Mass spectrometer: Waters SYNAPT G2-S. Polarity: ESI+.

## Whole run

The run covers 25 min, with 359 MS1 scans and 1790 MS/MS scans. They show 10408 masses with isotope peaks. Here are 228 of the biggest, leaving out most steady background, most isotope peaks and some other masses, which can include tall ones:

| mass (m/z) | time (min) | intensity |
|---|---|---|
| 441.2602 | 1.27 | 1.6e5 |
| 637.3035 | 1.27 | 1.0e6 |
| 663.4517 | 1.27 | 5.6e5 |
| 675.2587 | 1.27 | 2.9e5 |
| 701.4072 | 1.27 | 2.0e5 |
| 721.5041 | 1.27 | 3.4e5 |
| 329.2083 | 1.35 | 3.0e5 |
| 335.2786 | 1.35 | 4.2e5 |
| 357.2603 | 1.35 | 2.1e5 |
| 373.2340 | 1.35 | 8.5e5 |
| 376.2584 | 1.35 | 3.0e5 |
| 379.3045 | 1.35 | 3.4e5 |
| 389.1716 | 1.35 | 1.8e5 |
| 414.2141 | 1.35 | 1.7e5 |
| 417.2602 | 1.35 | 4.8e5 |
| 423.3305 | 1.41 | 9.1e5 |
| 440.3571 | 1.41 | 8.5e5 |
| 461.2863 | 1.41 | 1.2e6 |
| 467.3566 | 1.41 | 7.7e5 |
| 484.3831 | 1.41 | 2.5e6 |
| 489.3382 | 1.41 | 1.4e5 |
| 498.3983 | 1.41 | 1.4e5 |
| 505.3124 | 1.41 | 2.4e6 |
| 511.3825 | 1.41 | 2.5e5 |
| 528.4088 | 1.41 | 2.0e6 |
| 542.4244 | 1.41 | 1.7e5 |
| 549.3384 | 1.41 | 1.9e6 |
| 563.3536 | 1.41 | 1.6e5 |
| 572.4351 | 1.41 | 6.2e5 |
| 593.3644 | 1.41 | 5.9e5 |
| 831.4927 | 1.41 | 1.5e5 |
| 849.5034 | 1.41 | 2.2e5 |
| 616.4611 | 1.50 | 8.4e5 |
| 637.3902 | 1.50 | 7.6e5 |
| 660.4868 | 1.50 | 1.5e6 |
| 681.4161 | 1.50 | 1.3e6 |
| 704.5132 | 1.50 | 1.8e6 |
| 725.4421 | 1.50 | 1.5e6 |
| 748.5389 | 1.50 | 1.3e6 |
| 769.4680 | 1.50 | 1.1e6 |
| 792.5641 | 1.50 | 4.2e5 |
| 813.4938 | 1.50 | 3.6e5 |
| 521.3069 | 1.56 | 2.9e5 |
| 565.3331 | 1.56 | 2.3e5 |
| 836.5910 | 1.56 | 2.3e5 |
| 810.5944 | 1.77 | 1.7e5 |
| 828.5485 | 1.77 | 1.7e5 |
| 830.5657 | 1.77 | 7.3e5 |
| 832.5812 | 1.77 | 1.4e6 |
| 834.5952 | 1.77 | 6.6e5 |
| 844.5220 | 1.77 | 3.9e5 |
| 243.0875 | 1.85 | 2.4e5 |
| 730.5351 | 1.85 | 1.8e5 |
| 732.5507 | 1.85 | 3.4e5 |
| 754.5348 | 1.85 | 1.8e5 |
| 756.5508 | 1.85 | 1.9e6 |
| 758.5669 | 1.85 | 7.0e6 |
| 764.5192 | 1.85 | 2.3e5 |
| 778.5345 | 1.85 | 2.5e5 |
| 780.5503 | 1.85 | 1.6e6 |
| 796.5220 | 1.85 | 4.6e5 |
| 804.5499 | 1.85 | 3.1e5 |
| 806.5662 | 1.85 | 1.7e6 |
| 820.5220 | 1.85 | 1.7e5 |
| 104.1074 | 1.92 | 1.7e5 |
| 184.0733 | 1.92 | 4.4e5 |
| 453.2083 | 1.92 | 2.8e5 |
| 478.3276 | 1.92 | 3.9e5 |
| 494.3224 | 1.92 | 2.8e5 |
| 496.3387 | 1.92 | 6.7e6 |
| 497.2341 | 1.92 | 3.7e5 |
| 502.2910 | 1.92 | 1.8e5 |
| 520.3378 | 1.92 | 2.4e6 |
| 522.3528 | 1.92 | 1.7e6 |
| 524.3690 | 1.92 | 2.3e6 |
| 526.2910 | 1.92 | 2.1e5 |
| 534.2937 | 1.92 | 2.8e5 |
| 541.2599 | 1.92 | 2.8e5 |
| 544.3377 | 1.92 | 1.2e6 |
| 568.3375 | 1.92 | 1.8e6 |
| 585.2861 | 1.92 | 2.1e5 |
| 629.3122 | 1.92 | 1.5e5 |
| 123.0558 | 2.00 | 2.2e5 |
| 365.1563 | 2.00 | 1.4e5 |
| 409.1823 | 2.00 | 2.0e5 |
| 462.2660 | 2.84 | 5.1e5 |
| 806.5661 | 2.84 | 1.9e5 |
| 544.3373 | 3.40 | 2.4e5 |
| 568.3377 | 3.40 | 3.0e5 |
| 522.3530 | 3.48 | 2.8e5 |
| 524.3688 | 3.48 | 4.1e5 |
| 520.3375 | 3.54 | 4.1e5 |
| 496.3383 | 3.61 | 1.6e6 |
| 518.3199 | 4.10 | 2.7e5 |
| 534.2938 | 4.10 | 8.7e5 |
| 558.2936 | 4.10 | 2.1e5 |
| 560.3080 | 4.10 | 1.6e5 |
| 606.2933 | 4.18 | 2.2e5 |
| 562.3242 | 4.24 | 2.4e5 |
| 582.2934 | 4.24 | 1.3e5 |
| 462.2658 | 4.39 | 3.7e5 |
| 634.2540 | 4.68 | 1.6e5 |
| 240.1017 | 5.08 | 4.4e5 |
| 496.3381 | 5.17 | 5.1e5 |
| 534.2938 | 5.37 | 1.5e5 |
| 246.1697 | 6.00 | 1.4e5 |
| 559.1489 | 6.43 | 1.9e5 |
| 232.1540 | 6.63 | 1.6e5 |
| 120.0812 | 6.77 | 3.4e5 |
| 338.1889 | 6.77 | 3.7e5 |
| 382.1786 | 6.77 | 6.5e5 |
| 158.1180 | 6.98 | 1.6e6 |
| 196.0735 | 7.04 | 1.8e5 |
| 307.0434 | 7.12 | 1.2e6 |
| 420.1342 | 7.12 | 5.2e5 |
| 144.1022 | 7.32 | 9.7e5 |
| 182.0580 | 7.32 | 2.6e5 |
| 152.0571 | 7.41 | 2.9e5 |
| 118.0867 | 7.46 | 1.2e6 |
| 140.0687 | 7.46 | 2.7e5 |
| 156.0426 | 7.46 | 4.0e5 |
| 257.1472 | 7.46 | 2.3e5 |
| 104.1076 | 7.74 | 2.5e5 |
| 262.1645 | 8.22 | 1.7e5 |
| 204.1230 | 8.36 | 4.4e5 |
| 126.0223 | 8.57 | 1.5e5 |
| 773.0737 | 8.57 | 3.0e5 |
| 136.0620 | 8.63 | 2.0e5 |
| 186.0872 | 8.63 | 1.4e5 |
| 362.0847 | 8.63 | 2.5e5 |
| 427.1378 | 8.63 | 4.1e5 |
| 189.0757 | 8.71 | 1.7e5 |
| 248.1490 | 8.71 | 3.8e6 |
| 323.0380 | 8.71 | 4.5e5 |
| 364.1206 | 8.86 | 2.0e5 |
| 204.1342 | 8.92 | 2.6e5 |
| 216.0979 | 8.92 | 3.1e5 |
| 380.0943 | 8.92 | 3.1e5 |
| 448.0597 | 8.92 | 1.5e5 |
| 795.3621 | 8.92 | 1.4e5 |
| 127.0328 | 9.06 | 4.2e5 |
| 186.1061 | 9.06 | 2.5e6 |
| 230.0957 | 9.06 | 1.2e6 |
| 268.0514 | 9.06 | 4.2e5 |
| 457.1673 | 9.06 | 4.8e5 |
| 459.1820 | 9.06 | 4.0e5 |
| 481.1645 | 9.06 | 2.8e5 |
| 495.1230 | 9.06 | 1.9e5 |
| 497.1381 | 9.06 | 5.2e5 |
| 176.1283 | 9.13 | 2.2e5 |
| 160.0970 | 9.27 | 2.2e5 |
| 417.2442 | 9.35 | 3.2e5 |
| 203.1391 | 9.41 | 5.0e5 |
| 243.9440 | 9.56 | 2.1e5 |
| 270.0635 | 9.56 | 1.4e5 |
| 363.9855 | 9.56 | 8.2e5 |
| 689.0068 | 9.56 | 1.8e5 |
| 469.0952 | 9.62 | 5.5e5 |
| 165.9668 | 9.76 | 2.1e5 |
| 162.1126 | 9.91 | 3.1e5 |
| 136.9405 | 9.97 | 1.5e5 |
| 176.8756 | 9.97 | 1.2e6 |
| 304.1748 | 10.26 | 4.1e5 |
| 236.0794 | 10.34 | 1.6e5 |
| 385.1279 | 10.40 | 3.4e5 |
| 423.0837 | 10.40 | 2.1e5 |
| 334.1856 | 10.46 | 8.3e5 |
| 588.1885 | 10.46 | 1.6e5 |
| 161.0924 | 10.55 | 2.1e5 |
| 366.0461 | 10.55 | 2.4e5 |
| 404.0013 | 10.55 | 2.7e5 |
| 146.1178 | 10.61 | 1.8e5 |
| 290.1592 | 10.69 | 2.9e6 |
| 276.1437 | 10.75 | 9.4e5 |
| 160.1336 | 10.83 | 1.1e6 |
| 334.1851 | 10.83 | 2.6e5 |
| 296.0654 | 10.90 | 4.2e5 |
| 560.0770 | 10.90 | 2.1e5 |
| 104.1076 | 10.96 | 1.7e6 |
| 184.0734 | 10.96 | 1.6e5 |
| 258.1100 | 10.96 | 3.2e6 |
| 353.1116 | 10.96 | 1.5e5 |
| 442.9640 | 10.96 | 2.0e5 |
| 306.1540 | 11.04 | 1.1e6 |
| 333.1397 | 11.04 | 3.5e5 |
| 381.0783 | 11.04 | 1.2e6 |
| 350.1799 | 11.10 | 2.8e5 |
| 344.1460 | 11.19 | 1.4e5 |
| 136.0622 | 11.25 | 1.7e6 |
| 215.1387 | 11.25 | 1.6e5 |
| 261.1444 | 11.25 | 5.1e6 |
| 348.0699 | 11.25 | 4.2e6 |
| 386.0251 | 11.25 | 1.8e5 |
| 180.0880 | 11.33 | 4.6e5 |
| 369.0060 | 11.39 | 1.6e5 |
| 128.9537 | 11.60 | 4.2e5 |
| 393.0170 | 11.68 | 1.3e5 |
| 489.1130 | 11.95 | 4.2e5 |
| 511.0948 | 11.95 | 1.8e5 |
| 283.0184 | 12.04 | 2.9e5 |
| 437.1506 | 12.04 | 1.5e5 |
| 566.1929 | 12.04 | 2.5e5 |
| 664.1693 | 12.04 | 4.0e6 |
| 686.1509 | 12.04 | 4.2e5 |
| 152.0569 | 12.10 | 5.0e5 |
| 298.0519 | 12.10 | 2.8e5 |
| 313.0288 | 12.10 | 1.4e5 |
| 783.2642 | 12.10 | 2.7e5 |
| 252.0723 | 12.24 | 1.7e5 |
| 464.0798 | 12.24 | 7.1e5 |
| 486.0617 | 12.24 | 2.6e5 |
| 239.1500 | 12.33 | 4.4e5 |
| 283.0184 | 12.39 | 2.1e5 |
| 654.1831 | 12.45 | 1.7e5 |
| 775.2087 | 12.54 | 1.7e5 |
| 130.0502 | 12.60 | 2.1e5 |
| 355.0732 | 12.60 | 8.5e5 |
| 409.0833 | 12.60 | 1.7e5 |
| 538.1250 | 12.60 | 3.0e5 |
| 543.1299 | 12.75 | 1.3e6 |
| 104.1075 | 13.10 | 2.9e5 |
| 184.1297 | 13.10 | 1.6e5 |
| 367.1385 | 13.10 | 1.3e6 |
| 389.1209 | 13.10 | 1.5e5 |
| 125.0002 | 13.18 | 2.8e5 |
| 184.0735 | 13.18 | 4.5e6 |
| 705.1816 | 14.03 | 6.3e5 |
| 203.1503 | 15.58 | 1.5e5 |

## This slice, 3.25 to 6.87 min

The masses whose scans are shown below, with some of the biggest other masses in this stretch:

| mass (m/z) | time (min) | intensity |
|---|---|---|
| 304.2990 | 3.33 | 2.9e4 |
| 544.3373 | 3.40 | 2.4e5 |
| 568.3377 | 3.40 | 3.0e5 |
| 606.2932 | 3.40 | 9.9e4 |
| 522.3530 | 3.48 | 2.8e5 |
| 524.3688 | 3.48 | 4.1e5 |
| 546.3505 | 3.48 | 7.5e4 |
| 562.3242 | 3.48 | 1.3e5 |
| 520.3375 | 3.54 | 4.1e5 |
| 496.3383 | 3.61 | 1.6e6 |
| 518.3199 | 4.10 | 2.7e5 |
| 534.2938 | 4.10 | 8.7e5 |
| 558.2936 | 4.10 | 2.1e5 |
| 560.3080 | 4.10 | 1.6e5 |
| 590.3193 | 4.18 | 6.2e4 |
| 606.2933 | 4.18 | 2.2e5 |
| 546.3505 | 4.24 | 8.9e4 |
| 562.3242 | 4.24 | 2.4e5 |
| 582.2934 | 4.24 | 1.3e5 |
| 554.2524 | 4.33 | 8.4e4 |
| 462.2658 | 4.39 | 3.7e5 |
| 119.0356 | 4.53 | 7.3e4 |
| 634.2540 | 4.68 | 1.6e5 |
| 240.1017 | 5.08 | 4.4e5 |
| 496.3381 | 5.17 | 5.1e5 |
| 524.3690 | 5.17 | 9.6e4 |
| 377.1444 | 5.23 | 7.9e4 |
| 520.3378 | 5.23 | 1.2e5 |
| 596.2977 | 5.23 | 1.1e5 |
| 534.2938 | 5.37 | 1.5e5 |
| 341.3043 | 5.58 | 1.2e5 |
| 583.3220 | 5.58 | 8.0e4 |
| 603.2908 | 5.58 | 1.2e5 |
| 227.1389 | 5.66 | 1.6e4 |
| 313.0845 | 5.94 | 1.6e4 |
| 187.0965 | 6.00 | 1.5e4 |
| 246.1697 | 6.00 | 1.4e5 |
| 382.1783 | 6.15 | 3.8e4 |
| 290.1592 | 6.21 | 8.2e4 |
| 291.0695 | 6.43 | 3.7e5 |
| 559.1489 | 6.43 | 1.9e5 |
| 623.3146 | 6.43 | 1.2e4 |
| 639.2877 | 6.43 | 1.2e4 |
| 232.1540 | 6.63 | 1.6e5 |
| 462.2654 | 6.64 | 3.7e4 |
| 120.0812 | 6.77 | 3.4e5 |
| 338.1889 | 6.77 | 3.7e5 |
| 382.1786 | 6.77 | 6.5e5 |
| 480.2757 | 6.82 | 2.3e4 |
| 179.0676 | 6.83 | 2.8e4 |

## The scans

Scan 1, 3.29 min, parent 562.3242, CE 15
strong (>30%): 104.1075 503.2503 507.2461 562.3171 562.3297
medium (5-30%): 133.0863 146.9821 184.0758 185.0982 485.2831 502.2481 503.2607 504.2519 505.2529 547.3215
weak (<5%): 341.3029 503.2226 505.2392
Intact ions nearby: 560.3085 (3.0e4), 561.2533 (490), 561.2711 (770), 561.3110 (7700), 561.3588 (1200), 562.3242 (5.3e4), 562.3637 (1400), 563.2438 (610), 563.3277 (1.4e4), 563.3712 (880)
Tentative composition C26H54KNO7P+. A better scan would help confirm this.

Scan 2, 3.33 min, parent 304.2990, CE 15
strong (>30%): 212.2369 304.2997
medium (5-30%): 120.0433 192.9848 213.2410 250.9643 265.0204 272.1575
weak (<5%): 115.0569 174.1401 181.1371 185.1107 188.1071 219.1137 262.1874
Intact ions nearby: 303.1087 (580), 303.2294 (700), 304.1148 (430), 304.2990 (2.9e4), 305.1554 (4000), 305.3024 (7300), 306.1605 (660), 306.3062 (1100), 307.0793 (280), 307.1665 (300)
Tentatively Benzododecinium, CCCCCCCCCCCC[N+](C)(C)Cc1ccccc1 or a related isomer (C21H38N, [M]+). Class: Benzene and substituted derivatives.
Peak formulas, by exact mass: m/z 304.2997 C21H38N+ (precursor) | m/z 212.2369 C14H30N+ loss of C7H8

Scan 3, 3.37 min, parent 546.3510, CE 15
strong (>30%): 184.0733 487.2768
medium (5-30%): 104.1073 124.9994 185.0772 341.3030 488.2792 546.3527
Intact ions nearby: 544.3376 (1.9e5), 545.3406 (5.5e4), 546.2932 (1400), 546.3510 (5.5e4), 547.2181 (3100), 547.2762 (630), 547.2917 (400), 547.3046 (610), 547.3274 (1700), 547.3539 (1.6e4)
Elutes with scan 1, and together they fit one molecule, C26H54NO7P, as [M+K]+ there and [M+Na]+ here. From this scan alone: [M+H]+ of LPC 20:3, C28H52NO7P (rule-based lipid annotation).
Peak formulas, by exact mass: m/z 546.3527 C28H53NO7P+ (precursor) | m/z 184.0733 C5H15NO4P+ | m/z 124.9994 C2H6O4P+ | m/z 104.1073 C5H14NO+

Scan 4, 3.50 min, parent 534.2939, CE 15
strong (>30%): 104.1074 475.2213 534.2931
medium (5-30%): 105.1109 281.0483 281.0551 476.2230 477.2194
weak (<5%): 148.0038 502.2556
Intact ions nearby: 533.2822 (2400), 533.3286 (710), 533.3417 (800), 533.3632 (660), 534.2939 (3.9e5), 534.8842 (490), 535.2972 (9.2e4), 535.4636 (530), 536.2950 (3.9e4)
Small ions: 104.1074 C5H14NO+. Possible markers: 104.1074 (choline).

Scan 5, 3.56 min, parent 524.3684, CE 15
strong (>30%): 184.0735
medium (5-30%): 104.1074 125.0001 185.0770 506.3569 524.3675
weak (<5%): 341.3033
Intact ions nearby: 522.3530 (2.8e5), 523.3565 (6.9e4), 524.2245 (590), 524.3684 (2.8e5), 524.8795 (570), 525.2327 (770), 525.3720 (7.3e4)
This mass peaks at the same time as that of scan 1, and together they fit one molecule, C26H54NO7P, as [M+K]+ there and [M+H]+ here. Level 3: LPC 18:0 | C26H54NO7P | [M+H]+. Branching and the place of the chain on the backbone are not determined.
Peak formulas, by exact mass: m/z 524.3675 C26H55NO7P+ (precursor) | m/z 184.0735 C5H15NO4P+ | m/z 125.0001 C2H6O4P+ | m/z 104.1074 C5H14NO+

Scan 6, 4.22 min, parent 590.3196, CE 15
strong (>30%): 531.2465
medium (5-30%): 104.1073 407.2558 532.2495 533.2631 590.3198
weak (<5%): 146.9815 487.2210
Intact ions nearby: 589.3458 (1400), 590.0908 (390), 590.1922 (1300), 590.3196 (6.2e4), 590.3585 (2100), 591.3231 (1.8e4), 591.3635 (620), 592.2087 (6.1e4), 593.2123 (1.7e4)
Composition C30H50NNaO7P+; not identified further. This ion alone may not settle the call.

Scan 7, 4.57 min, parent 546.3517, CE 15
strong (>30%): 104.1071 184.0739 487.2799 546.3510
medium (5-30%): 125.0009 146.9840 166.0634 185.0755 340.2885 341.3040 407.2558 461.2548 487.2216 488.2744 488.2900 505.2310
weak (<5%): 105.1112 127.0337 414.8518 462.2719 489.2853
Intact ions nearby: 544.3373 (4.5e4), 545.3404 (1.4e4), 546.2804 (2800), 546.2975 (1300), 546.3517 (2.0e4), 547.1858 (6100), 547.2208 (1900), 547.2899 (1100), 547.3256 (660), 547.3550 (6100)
Composition C26H54NNaO7P+; not identified further.
Peak formulas, by exact mass: m/z 546.3510 C26H54NNaO7P+ (precursor) | m/z 488.2744 C22H44NNaO7P+ loss of C4H10 | m/z 487.2799 C23H45NaO7P+ loss of C3H9N | m/z 146.9840 C4H4O4P+ | m/z 104.1071 C5H14NO+

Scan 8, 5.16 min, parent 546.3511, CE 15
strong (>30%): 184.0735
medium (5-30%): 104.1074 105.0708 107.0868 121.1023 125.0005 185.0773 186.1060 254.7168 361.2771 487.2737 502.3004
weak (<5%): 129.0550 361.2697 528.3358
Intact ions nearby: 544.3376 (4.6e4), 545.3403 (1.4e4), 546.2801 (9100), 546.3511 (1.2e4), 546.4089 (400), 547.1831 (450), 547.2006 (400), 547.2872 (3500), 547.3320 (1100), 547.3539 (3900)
Tentative composition C26H54NNaO7P+. Class: Glycerophospholipids. The spectrum may be mixed.
Peak formulas, by exact mass: m/z 129.0550 C6H9O3+ | m/z 121.1023 C9H13+ | m/z 107.0868 C8H11+ | m/z 105.0708 C8H9+ | m/z 104.1074 C5H14NO+

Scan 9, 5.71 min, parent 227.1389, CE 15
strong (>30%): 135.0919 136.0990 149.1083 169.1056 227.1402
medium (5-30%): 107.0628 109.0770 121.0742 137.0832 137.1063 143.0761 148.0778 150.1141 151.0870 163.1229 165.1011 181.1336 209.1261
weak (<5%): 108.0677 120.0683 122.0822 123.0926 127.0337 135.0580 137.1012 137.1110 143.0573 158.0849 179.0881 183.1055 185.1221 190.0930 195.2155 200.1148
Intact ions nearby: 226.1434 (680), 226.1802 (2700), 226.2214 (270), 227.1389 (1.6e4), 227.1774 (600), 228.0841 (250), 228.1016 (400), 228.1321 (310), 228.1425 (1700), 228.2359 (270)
Tentative composition C11H19N2O3+. The call may need more than this one scan.
Peak formulas, by exact mass: m/z 227.1402 C11H19N2O3+ (precursor) | m/z 181.1336 C10H17N2O+ loss of CH2O2 | m/z 163.1229 C10H15N2+ loss of CH2O2 + H2O | m/z 151.0870 C8H11N2O+ loss of C3H8O2 | m/z 149.1083 C9H13N2+ loss of C2H6O3 | m/z 136.0990 C8H12N2+• | m/z 135.0919 C8H11N2+ loss of C3H8O3 | m/z 123.0926 C7H11N2+ loss of C4H8O3 | m/z 122.0822 C4H12NO3+ loss of C7H7N | m/z 109.0770 C6H9N2+ loss of C5H10O3

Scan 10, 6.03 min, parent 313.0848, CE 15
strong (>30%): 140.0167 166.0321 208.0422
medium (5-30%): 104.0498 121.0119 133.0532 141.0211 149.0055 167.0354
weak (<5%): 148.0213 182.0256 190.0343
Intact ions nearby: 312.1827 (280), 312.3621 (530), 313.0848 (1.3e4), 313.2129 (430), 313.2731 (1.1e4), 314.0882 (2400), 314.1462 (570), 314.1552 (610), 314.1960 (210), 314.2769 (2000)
Likely Acetaminophen mercapturate, CC(=O)Nc1ccc(O)c(SCC(NC(C)=O)C(=O)O)c1 (C13H16N2O5S, [M+H]+). Class: Carboxylic acids and derivatives. The spectrum may be mixed.
Peak formulas, by exact mass: m/z 166.0321 C8H8NOS+ loss of C5H9NO4 | m/z 149.0055 C8H5OS+ loss of C5H12N2O4 | m/z 148.0213 C8H6NS+ loss of C5H11NO5 | m/z 140.0167 C6H6NOS+ loss of C7H11NO4 | m/z 121.0119 C7H5S+ loss of C6H12N2O5 | m/z 104.0498 C7H6N+
Chance of each structure for C13H16N2O5S [M+H]+: Acetaminophen mercapturate, CC(=O)Nc1ccc(O)c(SCC(NC(C)=O)C(=O)O)c1 0.77 | none of these 0.23

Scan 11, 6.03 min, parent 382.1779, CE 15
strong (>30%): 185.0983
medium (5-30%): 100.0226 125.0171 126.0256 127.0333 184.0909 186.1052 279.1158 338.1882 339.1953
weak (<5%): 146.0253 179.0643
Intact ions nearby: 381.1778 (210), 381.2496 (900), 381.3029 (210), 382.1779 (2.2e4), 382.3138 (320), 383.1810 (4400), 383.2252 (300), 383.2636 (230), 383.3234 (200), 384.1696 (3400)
Formula candidates: C18H28N3O4S+, score 0.47.

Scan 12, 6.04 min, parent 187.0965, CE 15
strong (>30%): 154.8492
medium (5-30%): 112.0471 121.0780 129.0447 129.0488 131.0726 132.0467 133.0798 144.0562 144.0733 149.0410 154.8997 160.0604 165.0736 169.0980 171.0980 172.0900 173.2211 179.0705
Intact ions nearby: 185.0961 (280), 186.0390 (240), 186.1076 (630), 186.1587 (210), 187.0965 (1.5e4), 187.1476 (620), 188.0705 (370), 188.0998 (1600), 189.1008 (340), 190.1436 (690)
Small ions: 144.0562 C8H6N3+, 129.0447 C8H5N2+.

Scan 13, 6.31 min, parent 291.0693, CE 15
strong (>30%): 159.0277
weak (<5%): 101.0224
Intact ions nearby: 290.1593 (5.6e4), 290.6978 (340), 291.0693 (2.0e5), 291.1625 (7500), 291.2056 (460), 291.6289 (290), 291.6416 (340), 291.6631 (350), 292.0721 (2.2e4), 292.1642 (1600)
Inosine, O=c1nc[nH]c2c1ncn2C1OC(CO)C(O)C1O or a close isomer (C10H12N4O5, [M+Na]+). Class: Purine nucleosides.
Peak formulas, by exact mass: m/z 159.0277 C5H4N4NaO+ loss of C5H8O4
Chance of each structure for C10H12N4O5 [M+Na]+: Inosine, O=c1nc[nH]c2c1ncn2C1OC(CO)C(O)C1O 0.50 | none of these 0.50

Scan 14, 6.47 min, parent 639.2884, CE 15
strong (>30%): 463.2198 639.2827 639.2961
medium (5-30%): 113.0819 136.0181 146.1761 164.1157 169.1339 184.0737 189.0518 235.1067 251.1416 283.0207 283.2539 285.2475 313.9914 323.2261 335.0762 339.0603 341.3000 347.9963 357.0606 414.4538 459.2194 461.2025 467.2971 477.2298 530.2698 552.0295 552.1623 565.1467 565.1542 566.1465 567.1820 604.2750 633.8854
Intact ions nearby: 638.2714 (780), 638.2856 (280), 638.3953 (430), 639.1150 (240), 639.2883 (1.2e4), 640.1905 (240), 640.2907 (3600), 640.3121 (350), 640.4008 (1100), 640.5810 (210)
Small ions: 169.1339 C9H17N2O+, 113.0819 C4H9N4+.

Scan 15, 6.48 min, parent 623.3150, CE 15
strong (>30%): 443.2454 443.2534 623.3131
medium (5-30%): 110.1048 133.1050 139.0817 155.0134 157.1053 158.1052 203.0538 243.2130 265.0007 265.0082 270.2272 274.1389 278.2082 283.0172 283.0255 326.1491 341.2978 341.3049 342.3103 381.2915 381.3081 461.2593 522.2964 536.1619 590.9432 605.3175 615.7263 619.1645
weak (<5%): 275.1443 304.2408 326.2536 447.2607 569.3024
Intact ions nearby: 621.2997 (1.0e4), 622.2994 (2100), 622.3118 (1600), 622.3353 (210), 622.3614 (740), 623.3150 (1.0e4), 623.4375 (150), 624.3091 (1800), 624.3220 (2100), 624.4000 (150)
Losses from the precursor: C6H12O6 to 443.2534.

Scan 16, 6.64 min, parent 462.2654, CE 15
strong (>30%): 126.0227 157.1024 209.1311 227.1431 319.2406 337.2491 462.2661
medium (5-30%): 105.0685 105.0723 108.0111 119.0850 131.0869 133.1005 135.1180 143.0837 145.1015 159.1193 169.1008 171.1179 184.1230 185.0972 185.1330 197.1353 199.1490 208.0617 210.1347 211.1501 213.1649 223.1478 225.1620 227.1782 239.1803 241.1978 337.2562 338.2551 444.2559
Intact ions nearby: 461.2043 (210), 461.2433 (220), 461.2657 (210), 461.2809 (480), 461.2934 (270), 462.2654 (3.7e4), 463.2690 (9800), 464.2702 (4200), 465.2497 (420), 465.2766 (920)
Composition C26H40NO4S+; not identified further. This ion alone may not settle the call.
Peak formulas, by exact mass: m/z 462.2661 C26H40NO4S+ (precursor) | m/z 444.2559 C26H38NO3S+ loss of H2O | m/z 337.2562 C21H37OS+ loss of C5H3NO3 | m/z 239.1803 C18H23+ | m/z 227.1431 C16H19O+ | m/z 223.1478 C17H19+ | m/z 213.1649 C16H21+ | m/z 208.0617 C10H10NO4+ | m/z 199.1490 C15H19+ | m/z 185.1330 C14H17+ | m/z 185.0972 C13H13O+ | m/z 171.1179 C13H15+ | m/z 169.1008 C13H13+ | m/z 157.1024 C12H13+ | m/z 145.1015 C11H13+ | m/z 135.1180 C10H15+ | m/z 133.1005 C10H13+ | m/z 126.0227 C2H8NO3S+ | m/z 119.0850 C9H11+ | m/z 108.0111 C2H6NO2S+

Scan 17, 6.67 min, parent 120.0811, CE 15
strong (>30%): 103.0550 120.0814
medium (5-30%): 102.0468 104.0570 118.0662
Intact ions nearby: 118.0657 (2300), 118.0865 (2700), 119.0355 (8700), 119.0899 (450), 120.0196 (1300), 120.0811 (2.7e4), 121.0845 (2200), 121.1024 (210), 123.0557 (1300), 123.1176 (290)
Composition C8H10N+; not identified further.
Peak formulas, by exact mass: m/z 120.0814 C8H10N+ (precursor) | m/z 103.0550 C8H7+ loss of NH3 | m/z 102.0468 C8H6+•

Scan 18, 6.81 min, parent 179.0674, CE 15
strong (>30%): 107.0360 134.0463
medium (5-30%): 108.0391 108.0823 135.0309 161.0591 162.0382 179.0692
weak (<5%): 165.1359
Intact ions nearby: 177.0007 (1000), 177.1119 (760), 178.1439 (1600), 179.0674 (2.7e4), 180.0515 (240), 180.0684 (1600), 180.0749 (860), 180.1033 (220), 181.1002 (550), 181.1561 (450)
C6H7N6O+; most likely C6H6N6O as [M+H]+. No structure assigned. A better scan would help confirm this.
Peak formulas, by exact mass: m/z 179.0692 C6H7N6O+ (precursor) | m/z 135.0309 C5H3N4O+ loss of CH4N2 | m/z 134.0463 C5H4N5+ loss of CH3NO | m/z 107.0360 C4H3N4+ loss of C2H4N2O

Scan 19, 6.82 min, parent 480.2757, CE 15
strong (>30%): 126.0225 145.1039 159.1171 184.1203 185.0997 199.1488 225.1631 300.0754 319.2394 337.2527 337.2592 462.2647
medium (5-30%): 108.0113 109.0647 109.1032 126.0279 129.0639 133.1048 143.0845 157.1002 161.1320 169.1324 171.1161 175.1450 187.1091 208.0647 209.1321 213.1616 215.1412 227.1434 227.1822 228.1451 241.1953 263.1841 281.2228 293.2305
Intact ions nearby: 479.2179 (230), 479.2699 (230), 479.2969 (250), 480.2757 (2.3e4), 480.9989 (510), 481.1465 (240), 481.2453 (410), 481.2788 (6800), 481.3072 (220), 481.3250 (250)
Composition C26H42NO5S+; not identified further. A better scan would help confirm this.

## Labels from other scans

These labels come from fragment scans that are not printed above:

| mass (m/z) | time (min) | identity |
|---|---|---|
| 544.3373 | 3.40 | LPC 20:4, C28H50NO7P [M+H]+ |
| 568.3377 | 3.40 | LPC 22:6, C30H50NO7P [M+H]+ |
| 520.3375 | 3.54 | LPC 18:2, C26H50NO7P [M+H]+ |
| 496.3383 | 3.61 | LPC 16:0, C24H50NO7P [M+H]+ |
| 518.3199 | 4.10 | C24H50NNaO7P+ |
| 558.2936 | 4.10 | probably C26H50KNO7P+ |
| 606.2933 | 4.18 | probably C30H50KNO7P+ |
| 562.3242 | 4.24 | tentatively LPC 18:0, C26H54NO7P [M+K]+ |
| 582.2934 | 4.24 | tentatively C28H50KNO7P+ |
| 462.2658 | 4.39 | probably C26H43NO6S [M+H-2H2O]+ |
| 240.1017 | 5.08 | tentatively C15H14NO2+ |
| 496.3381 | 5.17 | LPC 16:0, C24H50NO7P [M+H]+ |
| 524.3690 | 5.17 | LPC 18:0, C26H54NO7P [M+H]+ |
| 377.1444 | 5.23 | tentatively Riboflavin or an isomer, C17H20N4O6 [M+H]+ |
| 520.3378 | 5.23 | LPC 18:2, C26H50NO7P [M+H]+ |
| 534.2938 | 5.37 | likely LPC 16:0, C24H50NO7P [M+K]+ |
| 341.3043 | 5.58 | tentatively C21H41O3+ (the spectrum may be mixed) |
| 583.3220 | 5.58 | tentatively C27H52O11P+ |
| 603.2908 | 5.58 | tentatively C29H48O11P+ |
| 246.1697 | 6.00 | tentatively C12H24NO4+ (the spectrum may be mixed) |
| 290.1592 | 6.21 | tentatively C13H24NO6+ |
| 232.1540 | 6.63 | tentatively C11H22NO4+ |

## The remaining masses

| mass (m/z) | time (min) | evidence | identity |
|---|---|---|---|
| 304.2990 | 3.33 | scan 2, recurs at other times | tentatively Benzododecinium or an isomer, C21H38N [M]+, usually a lab contaminant (perhaps background, or a peak's tail) |
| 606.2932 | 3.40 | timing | probably [M+K]+ of the molecule that gives 568.3377 (LPC 22:6) |
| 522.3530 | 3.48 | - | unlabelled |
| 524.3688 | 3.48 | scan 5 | LPC 18:0, C26H54NO7P [M+H]+ |
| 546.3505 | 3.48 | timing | probably [M+Na]+ of the molecule that gives 524.3688 (LPC 18:0) |
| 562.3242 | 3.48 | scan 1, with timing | probably [M+K]+ of the molecule that gives 524.3688 (LPC 18:0) |
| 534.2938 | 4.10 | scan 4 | unlabelled |
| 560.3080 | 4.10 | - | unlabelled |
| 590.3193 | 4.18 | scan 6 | probably C30H50NNaO7P+ |
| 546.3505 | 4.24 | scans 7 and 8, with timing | probably [M+Na]+ of the molecule that gives 562.3242 (tentatively LPC 18:0) |
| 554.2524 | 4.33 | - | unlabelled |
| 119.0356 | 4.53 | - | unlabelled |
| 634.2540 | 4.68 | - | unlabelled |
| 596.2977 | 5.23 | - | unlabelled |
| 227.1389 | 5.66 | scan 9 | tentatively C11H19N2O3+ |
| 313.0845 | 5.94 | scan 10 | likely Acetaminophen mercapturate, C13H16N2O5S [M+H]+ (the spectrum may be mixed) |
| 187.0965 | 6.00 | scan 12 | unlabelled |
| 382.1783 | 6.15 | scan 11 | unlabelled |
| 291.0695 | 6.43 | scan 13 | Inosine or an isomer, C10H12N4O5 [M+Na]+ |
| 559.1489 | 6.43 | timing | probably [2M+Na]+ of the molecule that gives 291.0695 (Inosine or an isomer) |
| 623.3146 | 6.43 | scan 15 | unlabelled |
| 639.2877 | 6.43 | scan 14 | unlabelled |
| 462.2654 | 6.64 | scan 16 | probably C26H40NO4S+ |
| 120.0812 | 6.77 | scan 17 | C8H10N+ |
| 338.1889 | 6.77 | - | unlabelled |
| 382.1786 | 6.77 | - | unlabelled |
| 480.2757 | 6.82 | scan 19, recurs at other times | probably C26H42NO5S+ (perhaps background, or a peak's tail) |
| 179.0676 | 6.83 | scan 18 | probably C6H6N6O [M+H]+ |

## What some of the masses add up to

- At 3.40 min, 2 masses probably come from one molecule, LPC 22:6 (C30H50NO7P): 568.3377 [M+H]+ and 606.2932 [M+K]+.
- At 3.48 min, 3 masses probably come from one molecule, LPC 18:0 (C26H54NO7P): 524.3688 [M+H]+, 546.3505 [M+Na]+ and 562.3242 [M+K]+.
- At 4.24 min, 2 masses probably come from one molecule, tentatively LPC 18:0 (C26H54NO7P): 562.3242 [M+K]+ and 546.3505 [M+Na]+.
- At 6.43 min, 2 masses probably come from one molecule, Inosine or an isomer (C10H12N4O5): 291.0695 [M+Na]+ and 559.1489 [2M+Na]+.